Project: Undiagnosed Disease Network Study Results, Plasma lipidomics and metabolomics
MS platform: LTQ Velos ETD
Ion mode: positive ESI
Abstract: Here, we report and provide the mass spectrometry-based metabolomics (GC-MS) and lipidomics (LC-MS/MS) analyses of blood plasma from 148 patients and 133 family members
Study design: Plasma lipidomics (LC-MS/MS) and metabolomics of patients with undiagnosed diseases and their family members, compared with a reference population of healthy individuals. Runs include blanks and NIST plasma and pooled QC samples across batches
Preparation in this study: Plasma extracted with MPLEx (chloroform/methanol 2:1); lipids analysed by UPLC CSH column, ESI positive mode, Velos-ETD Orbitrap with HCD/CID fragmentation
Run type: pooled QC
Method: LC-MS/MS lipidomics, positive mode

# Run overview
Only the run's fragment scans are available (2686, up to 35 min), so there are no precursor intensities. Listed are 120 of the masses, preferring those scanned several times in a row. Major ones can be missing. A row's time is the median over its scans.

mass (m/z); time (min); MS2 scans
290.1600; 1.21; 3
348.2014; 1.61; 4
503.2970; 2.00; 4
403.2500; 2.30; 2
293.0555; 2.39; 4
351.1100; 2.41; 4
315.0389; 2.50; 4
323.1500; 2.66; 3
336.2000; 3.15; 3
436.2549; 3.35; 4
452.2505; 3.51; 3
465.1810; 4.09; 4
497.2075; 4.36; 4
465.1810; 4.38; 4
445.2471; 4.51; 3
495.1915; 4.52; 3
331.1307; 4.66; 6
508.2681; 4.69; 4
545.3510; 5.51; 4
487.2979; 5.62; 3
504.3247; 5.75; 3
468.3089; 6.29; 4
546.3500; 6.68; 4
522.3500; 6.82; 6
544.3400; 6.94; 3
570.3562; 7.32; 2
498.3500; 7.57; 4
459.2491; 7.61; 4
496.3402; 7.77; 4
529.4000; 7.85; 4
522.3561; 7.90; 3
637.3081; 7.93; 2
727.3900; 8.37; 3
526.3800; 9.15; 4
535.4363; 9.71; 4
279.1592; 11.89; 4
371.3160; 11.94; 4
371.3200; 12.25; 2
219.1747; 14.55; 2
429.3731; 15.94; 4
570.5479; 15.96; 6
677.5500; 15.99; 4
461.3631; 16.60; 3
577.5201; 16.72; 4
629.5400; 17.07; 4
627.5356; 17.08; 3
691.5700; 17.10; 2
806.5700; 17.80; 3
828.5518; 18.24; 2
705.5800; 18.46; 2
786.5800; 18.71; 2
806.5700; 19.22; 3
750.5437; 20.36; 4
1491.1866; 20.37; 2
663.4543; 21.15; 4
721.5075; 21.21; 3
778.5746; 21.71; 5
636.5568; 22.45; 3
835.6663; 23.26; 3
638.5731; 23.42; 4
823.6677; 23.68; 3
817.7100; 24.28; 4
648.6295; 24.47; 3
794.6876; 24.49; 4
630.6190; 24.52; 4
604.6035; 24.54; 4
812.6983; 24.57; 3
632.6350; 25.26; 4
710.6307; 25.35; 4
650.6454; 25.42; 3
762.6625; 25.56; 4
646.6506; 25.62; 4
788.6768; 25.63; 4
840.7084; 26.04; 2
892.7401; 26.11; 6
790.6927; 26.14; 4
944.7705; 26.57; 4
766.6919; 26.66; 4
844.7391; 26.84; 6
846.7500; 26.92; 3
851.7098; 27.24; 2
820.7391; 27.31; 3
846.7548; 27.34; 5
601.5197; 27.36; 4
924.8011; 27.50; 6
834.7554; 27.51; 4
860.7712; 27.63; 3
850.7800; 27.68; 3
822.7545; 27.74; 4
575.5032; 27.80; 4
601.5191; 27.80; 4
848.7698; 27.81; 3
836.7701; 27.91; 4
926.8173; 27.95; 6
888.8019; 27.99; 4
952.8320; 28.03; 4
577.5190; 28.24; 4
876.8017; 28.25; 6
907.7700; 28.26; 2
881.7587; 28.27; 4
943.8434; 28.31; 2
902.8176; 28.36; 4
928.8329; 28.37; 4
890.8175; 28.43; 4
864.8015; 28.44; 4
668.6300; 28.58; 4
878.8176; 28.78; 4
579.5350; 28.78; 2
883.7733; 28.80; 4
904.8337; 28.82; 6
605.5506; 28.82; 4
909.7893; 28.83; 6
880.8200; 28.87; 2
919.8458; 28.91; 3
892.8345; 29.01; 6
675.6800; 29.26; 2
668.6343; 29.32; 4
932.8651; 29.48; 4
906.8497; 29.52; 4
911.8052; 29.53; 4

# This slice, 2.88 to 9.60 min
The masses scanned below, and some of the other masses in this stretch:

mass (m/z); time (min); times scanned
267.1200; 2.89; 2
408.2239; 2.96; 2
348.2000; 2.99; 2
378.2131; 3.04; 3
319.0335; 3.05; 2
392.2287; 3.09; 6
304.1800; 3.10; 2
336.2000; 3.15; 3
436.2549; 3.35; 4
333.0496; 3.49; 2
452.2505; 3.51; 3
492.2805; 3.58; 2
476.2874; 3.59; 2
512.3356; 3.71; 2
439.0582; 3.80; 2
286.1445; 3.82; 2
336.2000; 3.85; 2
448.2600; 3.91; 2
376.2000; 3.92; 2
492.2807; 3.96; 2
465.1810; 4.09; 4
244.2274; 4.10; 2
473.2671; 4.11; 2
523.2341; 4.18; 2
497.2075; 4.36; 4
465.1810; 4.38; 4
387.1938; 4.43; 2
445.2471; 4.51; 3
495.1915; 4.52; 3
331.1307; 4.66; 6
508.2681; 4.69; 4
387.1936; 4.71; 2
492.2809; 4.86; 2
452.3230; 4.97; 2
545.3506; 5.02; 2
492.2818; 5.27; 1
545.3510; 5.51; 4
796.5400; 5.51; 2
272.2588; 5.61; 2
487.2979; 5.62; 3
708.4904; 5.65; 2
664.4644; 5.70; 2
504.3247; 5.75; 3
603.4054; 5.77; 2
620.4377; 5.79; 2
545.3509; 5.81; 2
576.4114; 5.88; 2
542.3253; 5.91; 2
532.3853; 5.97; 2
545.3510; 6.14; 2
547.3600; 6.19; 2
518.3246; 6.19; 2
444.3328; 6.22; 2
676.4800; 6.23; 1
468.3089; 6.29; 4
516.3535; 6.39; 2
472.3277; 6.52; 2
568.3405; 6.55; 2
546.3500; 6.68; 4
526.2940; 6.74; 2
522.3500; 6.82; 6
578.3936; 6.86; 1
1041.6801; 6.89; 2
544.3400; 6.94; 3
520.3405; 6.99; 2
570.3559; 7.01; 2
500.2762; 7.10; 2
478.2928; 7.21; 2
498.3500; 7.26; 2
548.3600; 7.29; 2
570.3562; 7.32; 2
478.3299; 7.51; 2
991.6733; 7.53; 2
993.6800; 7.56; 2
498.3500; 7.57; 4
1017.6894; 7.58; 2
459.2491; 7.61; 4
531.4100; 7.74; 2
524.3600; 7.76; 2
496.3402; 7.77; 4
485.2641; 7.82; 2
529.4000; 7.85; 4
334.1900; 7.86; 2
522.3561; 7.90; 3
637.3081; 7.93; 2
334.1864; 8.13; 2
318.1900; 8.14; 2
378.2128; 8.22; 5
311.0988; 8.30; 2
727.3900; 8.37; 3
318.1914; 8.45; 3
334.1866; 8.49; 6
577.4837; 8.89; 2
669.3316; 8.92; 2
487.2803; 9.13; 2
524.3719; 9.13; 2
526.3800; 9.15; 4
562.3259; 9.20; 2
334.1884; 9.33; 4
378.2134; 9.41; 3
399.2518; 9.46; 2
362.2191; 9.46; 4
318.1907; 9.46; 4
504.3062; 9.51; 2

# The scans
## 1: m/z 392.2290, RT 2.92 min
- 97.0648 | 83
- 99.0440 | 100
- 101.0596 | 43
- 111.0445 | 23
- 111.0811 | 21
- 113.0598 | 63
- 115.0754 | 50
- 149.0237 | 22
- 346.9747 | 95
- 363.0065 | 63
Ion formula probably C19H30N5O4+. This scan alone may not settle the call. Confidence 0.70.
Annotated peaks: 97.0648 C6H9O+; 99.0440 C5H7O2+; 101.0596 C5H9O2+; 111.0445 C6H7O2+; 111.0811 C7H11O+; 113.0598 C6H9O2+; 115.0754 C6H11O2+; 149.0237 C8H5O3+

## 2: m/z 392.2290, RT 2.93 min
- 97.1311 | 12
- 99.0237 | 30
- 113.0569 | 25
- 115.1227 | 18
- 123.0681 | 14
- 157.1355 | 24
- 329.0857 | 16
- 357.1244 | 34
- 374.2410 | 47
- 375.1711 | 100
Ion formula probably C19H30N5O4+. This scan alone may not settle the call. Much of the strong signal is not assigned to this ion.

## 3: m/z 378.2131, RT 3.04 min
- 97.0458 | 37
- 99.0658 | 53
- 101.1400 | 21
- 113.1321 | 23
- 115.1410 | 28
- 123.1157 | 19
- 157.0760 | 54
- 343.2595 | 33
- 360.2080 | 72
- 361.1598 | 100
By mass alone: 157.0760 C10H9N2+, 113.1321 C8H17+.

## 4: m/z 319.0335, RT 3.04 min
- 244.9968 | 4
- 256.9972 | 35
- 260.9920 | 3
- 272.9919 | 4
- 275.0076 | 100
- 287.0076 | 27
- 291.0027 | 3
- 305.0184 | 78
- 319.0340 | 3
Ranked ion formulas (unconfirmed): C8H15O11S+, score 0.86; C16H16BrO2+, score 0.08. Assuming C8H15O11S+: assigned ions: 305.0184 C7H13O11S+, 287.0076 C7H11O10S+, 275.0076 C6H11O10S+, 272.9919 C6H9O10S+, 256.9972 C6H9O9S+. Losses from the precursor: CH4O to 287.0076.

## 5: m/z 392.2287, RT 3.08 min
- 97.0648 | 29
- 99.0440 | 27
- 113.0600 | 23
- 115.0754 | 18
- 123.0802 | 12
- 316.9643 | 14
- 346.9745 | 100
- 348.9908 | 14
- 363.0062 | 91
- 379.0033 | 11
Ion formula probably C19H30N5O4+. This scan alone may not settle the call. Much of the strong signal is not assigned to this ion.

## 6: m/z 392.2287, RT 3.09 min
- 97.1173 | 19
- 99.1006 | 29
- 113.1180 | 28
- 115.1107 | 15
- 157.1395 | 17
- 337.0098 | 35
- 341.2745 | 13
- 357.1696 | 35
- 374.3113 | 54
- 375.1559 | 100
Ion formula probably C19H30N5O4+. This scan alone may not settle the call. Much of the strong signal is not assigned to this ion.

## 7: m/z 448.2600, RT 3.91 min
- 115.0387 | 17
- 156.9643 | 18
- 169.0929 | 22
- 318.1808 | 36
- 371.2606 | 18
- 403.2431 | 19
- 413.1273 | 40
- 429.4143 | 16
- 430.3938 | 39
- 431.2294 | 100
By mass alone: 115.0387 C5H7O3+.

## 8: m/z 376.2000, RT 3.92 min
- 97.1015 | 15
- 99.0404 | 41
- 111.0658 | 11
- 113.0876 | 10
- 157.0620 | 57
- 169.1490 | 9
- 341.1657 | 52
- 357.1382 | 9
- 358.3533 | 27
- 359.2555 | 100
By mass alone: 97.1015 C7H13+.

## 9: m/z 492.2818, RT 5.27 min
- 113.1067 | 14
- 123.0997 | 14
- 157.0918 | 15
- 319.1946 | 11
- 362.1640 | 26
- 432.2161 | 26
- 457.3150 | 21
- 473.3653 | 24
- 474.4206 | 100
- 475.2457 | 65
Ion formula probably C23H42NO10+. This scan alone may not settle the call. Much of the strong signal is not assigned to this ion.

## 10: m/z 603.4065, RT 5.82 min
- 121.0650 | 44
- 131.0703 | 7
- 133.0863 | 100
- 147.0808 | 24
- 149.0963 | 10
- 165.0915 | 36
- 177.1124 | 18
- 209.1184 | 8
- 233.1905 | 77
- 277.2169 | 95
Ranked ion formulas (unconfirmed): C39H55O5+, score 0.50. By mass alone: 149.0963 C10H13O+, 133.0863 C6H13O3+, 121.0650 C8H9O+.

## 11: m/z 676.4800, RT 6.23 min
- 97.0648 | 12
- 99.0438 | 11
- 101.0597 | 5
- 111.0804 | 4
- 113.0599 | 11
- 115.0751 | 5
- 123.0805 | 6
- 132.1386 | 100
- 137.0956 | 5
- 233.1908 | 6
Ranked ion formulas (unconfirmed): C39H66NO8+, score 0.73. If right, neutral C39H65NO8, [M+H]+. Assuming C39H66NO8+: fragments: 233.1908 C16H25O+, 137.0956 C9H13O+, 132.1386 C7H18NO+, 123.0805 C8H11O+, 115.0751 C6H11O2+, 113.0599 C6H9O2+, 111.0804 C7H11O+, 101.0597 C5H9O2+, 99.0438 C5H7O2+, 97.0648 C6H9O+.

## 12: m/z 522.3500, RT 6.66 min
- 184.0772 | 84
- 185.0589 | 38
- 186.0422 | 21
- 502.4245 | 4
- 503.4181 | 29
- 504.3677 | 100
Ion formula probably C26H51NO7P+. What was isolated is the M+2 isotope of that ion.

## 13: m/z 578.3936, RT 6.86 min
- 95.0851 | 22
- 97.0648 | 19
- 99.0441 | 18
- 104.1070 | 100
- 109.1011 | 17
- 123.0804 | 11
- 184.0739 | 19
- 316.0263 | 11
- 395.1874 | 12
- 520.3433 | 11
By mass alone: 109.1011 C8H13+, 104.1070 C5H14NO+, 99.0441 C5H7O2+, 95.0851 C7H11+.

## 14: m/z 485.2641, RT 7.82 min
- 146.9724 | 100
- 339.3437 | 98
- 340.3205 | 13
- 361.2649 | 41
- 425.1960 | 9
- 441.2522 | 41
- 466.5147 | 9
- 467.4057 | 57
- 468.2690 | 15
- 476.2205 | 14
Ion formula C23H43NaO7P+; adduct and structure open. This scan alone may not settle the call.

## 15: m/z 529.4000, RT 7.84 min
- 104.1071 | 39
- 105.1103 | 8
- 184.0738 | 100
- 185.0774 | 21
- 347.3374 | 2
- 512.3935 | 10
Ranked ion formulas (unconfirmed): C25H58N2O7P+, score 0.17. By mass alone: 104.1071 C5H14NO+.

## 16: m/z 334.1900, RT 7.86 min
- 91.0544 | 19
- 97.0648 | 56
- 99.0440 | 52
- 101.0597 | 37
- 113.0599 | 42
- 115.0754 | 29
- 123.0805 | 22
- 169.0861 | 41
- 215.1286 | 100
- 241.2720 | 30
By mass alone: 113.0599 C6H9O2+, 91.0544 C7H7+.

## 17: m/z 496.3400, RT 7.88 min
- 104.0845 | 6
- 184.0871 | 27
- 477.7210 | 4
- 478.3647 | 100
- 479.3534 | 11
Ion formula C24H51NO7P+; adduct and structure open. This scan alone may not settle the call. Much of the strong signal is not assigned to this ion.

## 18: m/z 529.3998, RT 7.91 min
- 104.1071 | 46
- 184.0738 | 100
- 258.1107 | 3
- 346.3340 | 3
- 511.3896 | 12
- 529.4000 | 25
Ranked ion formulas (unconfirmed): C25H58N2O7P+, score 0.25. Losses from the precursor: H2O to 511.3896. By mass alone: 104.1071 C5H14NO+.

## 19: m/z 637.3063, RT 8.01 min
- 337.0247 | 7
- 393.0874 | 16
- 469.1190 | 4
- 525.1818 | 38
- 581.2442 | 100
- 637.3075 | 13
Ion formula probably C33H51O8P2+. Another ion of the same compound would help confirm this. Confidence 0.70.
Annotated peaks: 337.0247 C11H15O8P2+; 393.0874 C15H23O8P2+; 469.1190 C21H27O8P2+; 525.1818 C25H35O8P2+; 581.2442 C29H43O8P2+ (loss of C4H8); 637.3075 precursor

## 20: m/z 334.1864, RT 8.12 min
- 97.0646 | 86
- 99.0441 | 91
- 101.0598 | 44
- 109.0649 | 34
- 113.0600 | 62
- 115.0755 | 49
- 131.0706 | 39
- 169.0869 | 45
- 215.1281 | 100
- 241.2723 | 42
Ion C15H28NO7+, likely [M+NH4]+ of C15H24O7; structure open. This scan alone may not settle the call. Confidence 0.75.
Annotated peaks: 97.0646 C6H9O+; 99.0441 C5H7O2+; 101.0598 C5H9O2+; 109.0649 C7H9O+; 113.0600 C6H9O2+; 115.0755 C6H11O2+; 131.0706 C6H11O3+; 169.0869 C9H13O3+; 215.1281 C11H19O4+

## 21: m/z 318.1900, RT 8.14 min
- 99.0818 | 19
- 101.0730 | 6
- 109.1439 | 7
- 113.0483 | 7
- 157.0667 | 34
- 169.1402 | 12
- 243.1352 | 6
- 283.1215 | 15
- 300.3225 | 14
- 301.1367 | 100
Ion formula C15H28NO6+; adduct and structure open. This scan alone may not settle the call. Much of the strong signal is not assigned to this ion.

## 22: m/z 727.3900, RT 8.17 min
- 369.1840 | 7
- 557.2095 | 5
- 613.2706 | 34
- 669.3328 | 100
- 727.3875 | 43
Ranked ion formulas (unconfirmed): C32H59N2O16+, score 0.08.

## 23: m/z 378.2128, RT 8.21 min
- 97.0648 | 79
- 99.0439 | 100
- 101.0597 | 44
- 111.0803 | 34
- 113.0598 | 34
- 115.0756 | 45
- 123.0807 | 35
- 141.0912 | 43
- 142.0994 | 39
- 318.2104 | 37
Ion formula probably C17H32NO8+. This scan alone may not settle the call. Confidence 0.84.
Annotated peaks: 97.0648 C6H9O+; 99.0439 C5H7O2+; 101.0597 C5H9O2+; 111.0803 C7H11O+; 113.0598 C6H9O2+; 115.0756 C6H11O2+; 123.0807 C8H11O+; 141.0912 C8H13O2+

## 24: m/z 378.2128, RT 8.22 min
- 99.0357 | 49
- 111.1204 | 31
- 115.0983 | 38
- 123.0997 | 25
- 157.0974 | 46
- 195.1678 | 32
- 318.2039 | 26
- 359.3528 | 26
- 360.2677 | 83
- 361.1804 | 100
Ion formula probably C17H32NO8+. This scan alone may not settle the call. Much of the strong signal is not assigned to this ion.

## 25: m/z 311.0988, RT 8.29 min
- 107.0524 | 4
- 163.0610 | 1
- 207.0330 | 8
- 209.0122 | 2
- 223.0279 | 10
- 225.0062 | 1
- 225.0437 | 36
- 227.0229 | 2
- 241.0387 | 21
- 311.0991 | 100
Likely siloxane background ion. Confidence 0.95.

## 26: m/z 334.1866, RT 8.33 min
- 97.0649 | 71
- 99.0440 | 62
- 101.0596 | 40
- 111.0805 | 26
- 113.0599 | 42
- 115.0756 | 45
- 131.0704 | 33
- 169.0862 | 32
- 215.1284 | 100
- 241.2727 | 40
Ion formula probably C15H28NO7+. This spectrum alone may not be enough to confirm it. Confidence 0.82.
Annotated peaks: 97.0649 C6H9O+; 99.0440 C5H7O2+; 101.0596 C5H9O2+; 111.0805 C7H11O+; 113.0599 C6H9O2+; 115.0756 C6H11O2+; 131.0704 C6H11O3+; 169.0862 C9H13O3+; 215.1284 C11H19O4+

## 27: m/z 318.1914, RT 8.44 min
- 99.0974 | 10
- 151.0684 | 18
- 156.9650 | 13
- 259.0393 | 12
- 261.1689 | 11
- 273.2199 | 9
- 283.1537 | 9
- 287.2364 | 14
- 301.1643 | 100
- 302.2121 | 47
Ion C15H28NO6+, likely [M+NH4]+ of C15H24O6; structure open. This scan alone may not settle the call. Confidence 0.87.
Annotated peaks: 261.1689 C13H25O5+ (loss of C2H3NO); 283.1537 C15H23O5+ (loss of H2O + NH3); 301.1643 C15H25O6+ (loss of NH3)

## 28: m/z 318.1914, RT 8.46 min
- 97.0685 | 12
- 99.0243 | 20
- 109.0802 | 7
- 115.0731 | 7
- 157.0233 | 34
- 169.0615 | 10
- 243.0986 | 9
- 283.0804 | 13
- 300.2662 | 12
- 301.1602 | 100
Ion formula C15H28NO6+; adduct and structure open. This scan alone may not settle the call.

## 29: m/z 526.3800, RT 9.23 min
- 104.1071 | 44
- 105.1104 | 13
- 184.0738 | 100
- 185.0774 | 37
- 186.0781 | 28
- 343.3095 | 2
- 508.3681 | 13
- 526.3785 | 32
Ion formula probably C26H55NO7P+. Confidence 0.88. Likely class: Glycerophospholipids. What was isolated is the M+2 isotope of that ion.

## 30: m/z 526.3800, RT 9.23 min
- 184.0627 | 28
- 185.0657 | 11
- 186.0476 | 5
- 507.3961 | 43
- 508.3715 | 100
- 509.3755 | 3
Ion formula probably C26H55NO7P+. What was isolated is the M+2 isotope of that ion.

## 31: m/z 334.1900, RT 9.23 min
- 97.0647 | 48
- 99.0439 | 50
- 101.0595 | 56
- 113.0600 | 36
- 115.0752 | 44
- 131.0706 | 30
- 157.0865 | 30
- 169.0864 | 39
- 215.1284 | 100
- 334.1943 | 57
By mass alone: 157.0865 C8H13O3+, 131.0706 C6H11O3+, 113.0600 C6H9O2+.

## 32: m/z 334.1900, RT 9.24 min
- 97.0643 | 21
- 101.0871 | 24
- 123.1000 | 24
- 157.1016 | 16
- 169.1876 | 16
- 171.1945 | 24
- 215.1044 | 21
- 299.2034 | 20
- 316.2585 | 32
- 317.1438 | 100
By mass alone: 157.1016 C12H13+.

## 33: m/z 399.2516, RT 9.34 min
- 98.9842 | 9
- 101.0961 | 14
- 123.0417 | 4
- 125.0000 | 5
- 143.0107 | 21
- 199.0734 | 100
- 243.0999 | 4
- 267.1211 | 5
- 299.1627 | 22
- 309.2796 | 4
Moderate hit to Tri(butoxyethyl)phosphate, CCCCOCCOP(=O)(OCCOCCCC)OCCOCCCC; C18H39O7P as [M+H]+. The formula is firmer than the structure. Belongs to Organic phosphoric acids and derivatives.
Annotated peaks: 98.9842 H4O4P+; 101.0961 C6H13O+; 125.0000 C2H6O4P+; 143.0107 C2H8O5P+; 199.0734 C6H16O5P+; 243.0999 C8H20O6P+; 299.1627 C12H28O6P+

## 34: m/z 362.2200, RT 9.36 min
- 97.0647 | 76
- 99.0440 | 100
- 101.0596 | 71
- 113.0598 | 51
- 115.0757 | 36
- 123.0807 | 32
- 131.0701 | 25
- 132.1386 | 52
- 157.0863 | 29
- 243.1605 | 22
Ion formula C17H32NO7+; adduct and structure open. Confidence 0.97.
Annotated peaks: 97.0647 C6H9O+; 99.0440 C5H7O2+; 101.0596 C5H9O2+; 113.0598 C6H9O2+; 115.0757 C6H11O2+; 123.0807 C8H11O+; 131.0701 C6H11O3+; 157.0863 C8H13O3+; 243.1605 C13H23O4+

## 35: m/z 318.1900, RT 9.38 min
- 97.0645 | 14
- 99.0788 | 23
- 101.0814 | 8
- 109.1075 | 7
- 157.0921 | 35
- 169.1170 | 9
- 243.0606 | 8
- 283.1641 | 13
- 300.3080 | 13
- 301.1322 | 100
Ion formula C15H28NO6+; adduct and structure open. This scan alone may not settle the call. Much of the strong signal is not assigned to this ion.

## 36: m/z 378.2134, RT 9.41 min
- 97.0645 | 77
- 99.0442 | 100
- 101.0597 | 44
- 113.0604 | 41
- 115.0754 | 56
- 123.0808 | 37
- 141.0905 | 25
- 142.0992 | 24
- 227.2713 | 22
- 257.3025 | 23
Ion formula probably C17H32NO8+. This spectrum alone may not be enough to confirm it. Confidence 0.54.
Annotated peaks: 97.0645 C6H9O+; 99.0442 C5H7O2+; 101.0597 C5H9O2+; 113.0604 C6H9O2+; 115.0754 C6H11O2+; 123.0808 C8H11O+; 141.0905 C8H13O2+

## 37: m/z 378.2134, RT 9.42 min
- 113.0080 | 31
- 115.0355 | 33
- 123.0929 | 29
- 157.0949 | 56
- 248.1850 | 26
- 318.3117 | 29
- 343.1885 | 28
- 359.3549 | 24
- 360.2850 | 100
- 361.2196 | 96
No confident match or formula.

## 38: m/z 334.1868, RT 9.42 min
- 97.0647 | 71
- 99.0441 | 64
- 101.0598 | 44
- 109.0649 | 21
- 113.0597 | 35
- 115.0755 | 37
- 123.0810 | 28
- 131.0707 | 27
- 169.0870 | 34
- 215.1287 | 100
Ion formula probably C15H28NO7+. This spectrum alone may not be enough to confirm it. Confidence 0.81.
Annotated peaks: 97.0647 C6H9O+; 99.0441 C5H7O2+; 101.0598 C5H9O2+; 109.0649 C7H9O+; 113.0597 C6H9O2+; 115.0755 C6H11O2+; 123.0810 C8H11O+; 131.0707 C6H11O3+; 169.0870 C9H13O3+; 215.1287 C11H19O4+

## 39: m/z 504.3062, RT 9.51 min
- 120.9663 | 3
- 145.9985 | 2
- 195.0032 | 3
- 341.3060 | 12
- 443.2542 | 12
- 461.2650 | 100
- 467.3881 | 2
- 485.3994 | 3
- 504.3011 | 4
LPE 18:0, C23H48NO7P, [M+Na]+ (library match). Compound class: lysophosphatidylethanolamine.
Annotated peaks: 145.9985 C2H6NNaO3P+; 195.0032 C3H9NaO6P+; 341.3060 C21H41O3+; 443.2542 C21H41NaO6P+ (loss of C2H7NO); 461.2650 C21H43NaO7P+ (loss of C2H5N); 504.3011 precursor

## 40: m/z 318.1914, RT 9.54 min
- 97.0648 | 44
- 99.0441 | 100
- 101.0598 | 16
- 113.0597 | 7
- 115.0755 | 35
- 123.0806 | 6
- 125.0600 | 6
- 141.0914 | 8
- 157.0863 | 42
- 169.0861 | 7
Ion formula C15H28NO6+; adduct and structure open. Confidence 0.99.
Annotated peaks: 97.0648 C6H9O+; 99.0441 C5H7O2+; 101.0598 C5H9O2+; 113.0597 C6H9O2+; 115.0755 C6H11O2+; 123.0806 C8H11O+; 125.0600 C7H9O2+; 141.0914 C8H13O2+; 157.0863 C8H13O3+; 169.0861 C9H13O3+

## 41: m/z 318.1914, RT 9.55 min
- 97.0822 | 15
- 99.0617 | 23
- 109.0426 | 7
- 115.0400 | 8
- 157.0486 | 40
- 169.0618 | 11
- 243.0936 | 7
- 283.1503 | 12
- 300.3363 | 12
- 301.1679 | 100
Ion formula probably C15H28NO6+. This scan alone may not settle the call.

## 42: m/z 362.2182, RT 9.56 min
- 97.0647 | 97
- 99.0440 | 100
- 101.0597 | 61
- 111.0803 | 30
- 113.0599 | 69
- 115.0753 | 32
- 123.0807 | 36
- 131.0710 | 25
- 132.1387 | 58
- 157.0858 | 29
Ion formula C17H32NO7+; adduct and structure open. Confidence 0.97.
Annotated peaks: 97.0647 C6H9O+; 99.0440 C5H7O2+; 101.0597 C5H9O2+; 111.0803 C7H11O+; 113.0599 C6H9O2+; 115.0753 C6H11O2+; 123.0807 C8H11O+; 131.0710 C6H11O3+; 157.0858 C8H13O3+

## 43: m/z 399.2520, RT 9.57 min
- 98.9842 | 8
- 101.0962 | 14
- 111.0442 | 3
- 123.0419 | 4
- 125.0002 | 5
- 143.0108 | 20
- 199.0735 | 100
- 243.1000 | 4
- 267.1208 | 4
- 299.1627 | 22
Formula C18H39O7P, ion [M+H]+. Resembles Tri(butoxyethyl)phosphate (CCCCOCCOP(=O)(OCCOCCCC)OCCOCCCC) but not peak for peak; possibly an isomer. Compound class: Organic acids and derivatives / Organic phosphoric acids and derivatives.
Annotated peaks: 98.9842 H4O4P+; 101.0962 C6H13O+; 125.0002 C2H6O4P+; 143.0108 C2H8O5P+; 199.0735 C6H16O5P+; 243.1000 C8H20O6P+; 299.1627 C12H28O6P+

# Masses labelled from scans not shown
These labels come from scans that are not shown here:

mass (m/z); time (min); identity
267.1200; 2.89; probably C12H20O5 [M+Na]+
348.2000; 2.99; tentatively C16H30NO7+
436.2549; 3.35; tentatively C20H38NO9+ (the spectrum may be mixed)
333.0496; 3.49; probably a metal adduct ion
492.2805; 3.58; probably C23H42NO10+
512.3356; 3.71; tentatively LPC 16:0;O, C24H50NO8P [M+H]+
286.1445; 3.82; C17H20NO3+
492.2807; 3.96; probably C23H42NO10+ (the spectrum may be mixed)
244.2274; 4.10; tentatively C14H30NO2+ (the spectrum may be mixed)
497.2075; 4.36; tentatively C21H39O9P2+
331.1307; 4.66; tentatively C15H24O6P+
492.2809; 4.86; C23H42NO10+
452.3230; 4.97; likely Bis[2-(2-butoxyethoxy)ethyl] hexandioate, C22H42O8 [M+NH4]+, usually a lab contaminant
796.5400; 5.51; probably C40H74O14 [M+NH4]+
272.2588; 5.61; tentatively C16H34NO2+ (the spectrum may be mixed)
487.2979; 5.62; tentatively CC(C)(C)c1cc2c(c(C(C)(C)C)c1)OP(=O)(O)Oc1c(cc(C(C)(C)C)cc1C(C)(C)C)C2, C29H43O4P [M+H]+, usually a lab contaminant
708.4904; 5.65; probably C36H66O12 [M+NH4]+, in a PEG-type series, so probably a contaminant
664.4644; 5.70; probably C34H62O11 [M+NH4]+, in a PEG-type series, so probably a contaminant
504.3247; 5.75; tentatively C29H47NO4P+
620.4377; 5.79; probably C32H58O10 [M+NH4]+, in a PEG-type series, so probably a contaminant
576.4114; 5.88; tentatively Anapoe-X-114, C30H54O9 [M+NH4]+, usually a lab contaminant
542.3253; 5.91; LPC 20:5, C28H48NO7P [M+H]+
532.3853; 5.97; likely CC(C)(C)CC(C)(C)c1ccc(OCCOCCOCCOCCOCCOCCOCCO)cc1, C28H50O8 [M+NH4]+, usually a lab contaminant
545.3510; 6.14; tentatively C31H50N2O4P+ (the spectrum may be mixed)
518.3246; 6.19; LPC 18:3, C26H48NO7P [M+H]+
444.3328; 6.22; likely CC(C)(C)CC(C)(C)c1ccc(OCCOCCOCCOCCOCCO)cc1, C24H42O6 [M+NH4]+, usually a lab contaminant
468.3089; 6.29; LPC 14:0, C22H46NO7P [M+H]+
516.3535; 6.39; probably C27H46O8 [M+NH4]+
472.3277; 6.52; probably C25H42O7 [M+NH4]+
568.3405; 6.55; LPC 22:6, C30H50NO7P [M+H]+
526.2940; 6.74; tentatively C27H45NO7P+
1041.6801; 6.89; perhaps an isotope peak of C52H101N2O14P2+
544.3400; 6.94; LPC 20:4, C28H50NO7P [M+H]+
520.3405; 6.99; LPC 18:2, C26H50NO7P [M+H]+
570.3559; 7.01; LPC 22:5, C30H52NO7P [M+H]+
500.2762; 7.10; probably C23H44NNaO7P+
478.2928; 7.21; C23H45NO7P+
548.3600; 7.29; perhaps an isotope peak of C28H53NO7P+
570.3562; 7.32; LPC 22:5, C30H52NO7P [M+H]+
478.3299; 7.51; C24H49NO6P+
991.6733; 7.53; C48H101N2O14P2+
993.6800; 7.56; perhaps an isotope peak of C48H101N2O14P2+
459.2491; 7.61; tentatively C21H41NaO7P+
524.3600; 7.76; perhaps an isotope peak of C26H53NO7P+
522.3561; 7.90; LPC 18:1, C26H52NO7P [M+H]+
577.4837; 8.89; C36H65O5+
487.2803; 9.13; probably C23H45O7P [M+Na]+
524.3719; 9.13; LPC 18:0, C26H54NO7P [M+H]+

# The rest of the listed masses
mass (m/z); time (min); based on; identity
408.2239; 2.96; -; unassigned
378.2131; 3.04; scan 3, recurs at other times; unassigned (perhaps background, or a peak's tail)
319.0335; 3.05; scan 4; unassigned
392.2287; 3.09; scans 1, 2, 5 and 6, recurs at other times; tentatively C19H30N5O4+ (perhaps background, or a peak's tail)
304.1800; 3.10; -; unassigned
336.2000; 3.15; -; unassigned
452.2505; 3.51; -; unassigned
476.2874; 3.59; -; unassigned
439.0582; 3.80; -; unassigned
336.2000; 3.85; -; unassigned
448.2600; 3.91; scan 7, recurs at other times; unassigned (perhaps background, or a peak's tail)
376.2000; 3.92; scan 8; unassigned
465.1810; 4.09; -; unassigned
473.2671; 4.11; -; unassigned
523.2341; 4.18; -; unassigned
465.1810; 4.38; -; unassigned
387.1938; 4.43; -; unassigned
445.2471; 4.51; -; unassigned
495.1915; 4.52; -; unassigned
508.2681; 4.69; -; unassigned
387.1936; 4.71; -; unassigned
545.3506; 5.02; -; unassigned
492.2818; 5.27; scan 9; tentatively C23H42NO10+ (the spectrum may be mixed)
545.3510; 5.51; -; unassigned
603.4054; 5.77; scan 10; unassigned
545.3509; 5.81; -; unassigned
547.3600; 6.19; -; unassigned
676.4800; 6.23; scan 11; unassigned
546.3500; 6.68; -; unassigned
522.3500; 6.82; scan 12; perhaps an isotope peak of C26H51NO7P+
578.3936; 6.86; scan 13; unassigned
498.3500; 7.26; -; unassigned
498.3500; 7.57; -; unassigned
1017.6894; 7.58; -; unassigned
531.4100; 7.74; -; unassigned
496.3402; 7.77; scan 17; probably C24H51NO7P+ (the spectrum may be mixed)
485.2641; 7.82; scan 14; probably C23H43NaO7P+
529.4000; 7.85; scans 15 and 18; unassigned
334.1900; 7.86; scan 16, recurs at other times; unassigned (perhaps background, or a peak's tail)
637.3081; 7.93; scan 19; tentatively C33H51O8P2+
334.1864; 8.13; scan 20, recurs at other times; probably C15H24O7 [M+NH4]+ (perhaps background, or a peak's tail)
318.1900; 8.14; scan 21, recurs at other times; probably C15H28NO6+ (the spectrum may be mixed) (perhaps background, or a peak's tail)
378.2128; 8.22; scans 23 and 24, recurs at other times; tentatively C17H32NO8+ (perhaps background, or a peak's tail)
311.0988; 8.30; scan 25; probably a siloxane background ion
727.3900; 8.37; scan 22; unassigned
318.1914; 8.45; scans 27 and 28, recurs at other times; probably C15H24O6 [M+NH4]+ (perhaps background, or a peak's tail)
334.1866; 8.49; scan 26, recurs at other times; tentatively C15H28NO7+ (perhaps background, or a peak's tail)
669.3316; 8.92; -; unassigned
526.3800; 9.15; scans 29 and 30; perhaps an isotope peak of C26H55NO7P+
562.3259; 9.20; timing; probably [M+K]+ of the molecule that gives 524.3719 (LPC 18:0)
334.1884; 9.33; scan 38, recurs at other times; tentatively C15H28NO7+ (perhaps background, or a peak's tail)
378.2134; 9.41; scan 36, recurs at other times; tentatively C17H32NO8+ (perhaps background, or a peak's tail)
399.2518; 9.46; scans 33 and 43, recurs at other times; tentatively Tri(butoxyethyl)phosphate or an isomer, C18H39O7P [M+H]+, usually a lab contaminant (perhaps background, or a peak's tail)
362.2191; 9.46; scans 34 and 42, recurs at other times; C17H32NO7+ (perhaps background, or a peak's tail)
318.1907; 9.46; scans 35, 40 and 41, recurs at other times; probably C15H28NO6+ (the spectrum may be mixed) (perhaps background, or a peak's tail)
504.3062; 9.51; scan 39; putatively LPE 18:0, C23H48NO7P [M+Na]+

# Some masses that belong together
- At 9.13 min, 2 masses probably come from one molecule, LPC 18:0 (C26H54NO7P): 524.3719 [M+H]+ and 562.3259 [M+K]+.